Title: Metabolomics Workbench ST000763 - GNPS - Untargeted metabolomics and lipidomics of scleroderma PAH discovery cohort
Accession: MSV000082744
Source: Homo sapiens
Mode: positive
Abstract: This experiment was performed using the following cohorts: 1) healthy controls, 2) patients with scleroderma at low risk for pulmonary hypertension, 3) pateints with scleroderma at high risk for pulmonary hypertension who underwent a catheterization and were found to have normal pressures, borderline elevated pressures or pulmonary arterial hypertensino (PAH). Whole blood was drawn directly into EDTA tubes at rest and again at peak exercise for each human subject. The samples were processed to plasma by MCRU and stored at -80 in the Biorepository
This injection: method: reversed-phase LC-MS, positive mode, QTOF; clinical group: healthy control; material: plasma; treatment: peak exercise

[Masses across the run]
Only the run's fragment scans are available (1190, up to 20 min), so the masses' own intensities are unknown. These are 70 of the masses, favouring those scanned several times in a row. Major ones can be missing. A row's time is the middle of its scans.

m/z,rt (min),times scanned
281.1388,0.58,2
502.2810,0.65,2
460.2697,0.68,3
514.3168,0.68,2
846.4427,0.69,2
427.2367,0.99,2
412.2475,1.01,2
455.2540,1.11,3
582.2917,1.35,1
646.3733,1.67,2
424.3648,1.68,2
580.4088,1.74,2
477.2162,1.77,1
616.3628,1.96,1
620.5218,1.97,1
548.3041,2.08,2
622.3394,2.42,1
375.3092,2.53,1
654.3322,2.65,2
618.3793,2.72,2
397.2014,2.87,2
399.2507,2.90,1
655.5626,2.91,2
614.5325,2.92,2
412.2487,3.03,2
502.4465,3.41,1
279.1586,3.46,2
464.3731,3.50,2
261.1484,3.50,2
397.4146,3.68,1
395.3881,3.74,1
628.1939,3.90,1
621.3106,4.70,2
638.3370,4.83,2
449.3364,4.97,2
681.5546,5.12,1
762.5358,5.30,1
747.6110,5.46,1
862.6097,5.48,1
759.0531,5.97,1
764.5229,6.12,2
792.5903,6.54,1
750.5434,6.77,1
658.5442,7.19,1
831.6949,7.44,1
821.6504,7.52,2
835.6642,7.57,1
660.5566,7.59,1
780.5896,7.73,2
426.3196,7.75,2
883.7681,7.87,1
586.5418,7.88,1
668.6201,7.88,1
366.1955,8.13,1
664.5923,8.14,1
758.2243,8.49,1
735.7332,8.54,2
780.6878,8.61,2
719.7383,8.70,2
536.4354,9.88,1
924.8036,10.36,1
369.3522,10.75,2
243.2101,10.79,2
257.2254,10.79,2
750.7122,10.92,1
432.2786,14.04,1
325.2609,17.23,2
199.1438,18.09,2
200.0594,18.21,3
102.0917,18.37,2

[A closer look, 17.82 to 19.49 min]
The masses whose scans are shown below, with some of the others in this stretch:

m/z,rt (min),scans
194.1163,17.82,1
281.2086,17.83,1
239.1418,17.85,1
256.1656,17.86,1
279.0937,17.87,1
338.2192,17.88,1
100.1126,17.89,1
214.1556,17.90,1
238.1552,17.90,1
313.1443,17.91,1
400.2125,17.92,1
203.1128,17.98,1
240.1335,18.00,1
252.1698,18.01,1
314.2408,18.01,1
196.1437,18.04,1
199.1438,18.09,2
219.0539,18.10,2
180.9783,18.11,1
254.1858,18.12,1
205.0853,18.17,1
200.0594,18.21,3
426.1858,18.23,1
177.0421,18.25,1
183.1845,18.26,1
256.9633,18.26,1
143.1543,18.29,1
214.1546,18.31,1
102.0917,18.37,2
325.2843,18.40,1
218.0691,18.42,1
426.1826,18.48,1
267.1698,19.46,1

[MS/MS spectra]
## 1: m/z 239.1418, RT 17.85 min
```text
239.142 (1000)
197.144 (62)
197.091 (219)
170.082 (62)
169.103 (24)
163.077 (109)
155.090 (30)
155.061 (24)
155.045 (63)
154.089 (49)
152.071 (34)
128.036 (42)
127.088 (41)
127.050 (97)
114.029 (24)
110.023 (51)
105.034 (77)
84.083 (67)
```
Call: Tentative composition C12H19N2O3+. The call may need more than this one scan.

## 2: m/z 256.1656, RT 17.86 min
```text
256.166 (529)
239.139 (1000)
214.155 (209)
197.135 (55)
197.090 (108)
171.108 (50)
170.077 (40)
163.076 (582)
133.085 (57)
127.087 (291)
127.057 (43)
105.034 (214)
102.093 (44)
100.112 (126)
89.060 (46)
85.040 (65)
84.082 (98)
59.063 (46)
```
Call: Tentative composition C12H22N3O3+.

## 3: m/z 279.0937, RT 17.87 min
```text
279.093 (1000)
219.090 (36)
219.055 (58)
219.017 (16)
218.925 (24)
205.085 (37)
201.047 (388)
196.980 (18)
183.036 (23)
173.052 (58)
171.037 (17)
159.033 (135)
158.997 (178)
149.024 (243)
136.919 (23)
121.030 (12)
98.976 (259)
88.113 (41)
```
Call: [M+H]+ of C18H15OP: Triphenylphosphine oxide, O=P(c1ccccc1)(c1ccccc1)c1ccccc1, or an isomer much like it.

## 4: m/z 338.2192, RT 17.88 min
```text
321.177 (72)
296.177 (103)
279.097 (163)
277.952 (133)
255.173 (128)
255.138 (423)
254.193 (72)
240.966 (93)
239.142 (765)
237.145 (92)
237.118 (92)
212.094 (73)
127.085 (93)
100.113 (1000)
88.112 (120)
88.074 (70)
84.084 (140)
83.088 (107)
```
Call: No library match. Formula: undetermined. Low-mass fragments fit 100.113 C6H14N+, 88.112 C5H14N+.

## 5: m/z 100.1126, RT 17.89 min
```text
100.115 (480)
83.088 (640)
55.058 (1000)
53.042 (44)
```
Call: Composition C6H14N+; not identified further.

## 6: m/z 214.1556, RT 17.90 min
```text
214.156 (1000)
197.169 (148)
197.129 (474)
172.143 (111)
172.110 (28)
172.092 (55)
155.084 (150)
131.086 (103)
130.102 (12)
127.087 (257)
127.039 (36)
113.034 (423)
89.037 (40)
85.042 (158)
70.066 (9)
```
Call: Tentative composition C10H20N3O2+.

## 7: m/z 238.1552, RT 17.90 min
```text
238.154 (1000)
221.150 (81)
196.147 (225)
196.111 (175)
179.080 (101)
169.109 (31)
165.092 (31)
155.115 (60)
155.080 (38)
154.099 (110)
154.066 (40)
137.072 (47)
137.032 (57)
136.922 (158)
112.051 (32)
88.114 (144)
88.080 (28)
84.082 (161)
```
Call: Tentative composition C12H20N3O2+. This ion alone may not settle the call.

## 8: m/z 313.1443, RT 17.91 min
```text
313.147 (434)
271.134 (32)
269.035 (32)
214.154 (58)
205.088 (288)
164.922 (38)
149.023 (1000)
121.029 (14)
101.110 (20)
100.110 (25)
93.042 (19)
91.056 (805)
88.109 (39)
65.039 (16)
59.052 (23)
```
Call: [M+H]+ of C19H20O4; probably Benzyl butyl phthalate, CCCCOC(=O)c1ccccc1C(=O)OCc1ccccc1 or a near isomer. Class: Benzene and substituted derivatives. This scan alone may not settle the call.

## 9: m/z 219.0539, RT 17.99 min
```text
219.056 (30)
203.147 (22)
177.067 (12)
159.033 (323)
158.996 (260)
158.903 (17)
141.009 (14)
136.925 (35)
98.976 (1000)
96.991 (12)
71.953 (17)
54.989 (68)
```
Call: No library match. Formula candidates: C8H12ClN2O3+, score 0.10. Mass differences fit C2H4O2 to 159.033.

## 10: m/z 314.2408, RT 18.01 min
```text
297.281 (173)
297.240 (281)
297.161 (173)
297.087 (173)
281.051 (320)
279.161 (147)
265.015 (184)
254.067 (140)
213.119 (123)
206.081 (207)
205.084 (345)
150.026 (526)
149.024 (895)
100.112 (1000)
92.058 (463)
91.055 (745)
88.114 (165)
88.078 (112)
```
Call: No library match. Formula: undetermined. Low-mass fragments fit 100.112 C6H14N+, 91.055 C7H7+. Commonly read as 91.055 (benzyl or tropylium), though other structures fit.

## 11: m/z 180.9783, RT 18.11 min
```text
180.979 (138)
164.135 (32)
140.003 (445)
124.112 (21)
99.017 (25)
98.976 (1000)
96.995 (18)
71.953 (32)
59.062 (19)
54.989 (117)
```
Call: Likely inorganic or metal-containing ion.

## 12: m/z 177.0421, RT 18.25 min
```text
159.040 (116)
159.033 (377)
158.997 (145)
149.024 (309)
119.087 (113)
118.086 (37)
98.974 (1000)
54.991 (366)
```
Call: Likely metal adduct ion.

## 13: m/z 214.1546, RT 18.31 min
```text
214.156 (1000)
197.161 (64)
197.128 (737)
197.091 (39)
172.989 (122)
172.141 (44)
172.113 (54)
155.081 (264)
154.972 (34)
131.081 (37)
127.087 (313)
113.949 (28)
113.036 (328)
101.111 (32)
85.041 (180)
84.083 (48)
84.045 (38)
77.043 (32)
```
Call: Tentative composition C10H20N3O2+.

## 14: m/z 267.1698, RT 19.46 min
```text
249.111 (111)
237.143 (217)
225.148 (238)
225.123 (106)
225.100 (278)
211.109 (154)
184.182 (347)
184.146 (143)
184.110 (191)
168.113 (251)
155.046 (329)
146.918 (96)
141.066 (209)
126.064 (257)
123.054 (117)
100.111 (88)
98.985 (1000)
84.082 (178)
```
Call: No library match. Formula: undetermined. Mass differences fit C3H6 to 225.123. Low-mass fragments fit 100.111 C6H14N+.

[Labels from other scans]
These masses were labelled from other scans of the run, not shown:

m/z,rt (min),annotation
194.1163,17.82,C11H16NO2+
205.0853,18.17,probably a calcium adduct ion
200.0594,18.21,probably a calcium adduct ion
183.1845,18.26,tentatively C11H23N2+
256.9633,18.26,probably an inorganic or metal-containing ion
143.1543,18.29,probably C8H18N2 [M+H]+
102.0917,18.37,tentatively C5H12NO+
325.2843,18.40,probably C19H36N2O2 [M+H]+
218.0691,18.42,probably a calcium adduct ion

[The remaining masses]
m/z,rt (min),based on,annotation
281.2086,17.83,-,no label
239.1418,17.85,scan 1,tentatively C12H19N2O3+
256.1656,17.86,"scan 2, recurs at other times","tentatively C12H22N3O3+ (perhaps background, or a peak's tail)"
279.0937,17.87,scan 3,"likely Triphenylphosphine oxide or an isomer, C18H15OP [M+H]+, usually a lab contaminant"
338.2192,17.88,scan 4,no label
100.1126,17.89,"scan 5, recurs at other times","probably C6H14N+ (perhaps background, or a peak's tail)"
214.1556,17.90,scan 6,tentatively C10H20N3O2+
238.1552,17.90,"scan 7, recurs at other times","tentatively C12H20N3O2+ (perhaps background, or a peak's tail)"
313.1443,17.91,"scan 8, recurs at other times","likely Benzyl butyl phthalate or an isomer, C19H20O4 [M+H]+, usually a lab contaminant (perhaps background, or a peak's tail)"
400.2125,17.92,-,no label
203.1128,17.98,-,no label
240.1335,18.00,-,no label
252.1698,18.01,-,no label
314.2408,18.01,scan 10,no label
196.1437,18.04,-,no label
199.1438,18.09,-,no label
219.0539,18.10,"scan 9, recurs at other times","no label (perhaps background, or a peak's tail)"
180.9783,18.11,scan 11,probably an inorganic or metal-containing ion
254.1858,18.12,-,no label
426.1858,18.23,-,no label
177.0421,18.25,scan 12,probably a metal adduct ion
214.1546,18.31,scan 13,tentatively C10H20N3O2+
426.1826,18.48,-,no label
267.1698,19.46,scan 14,no label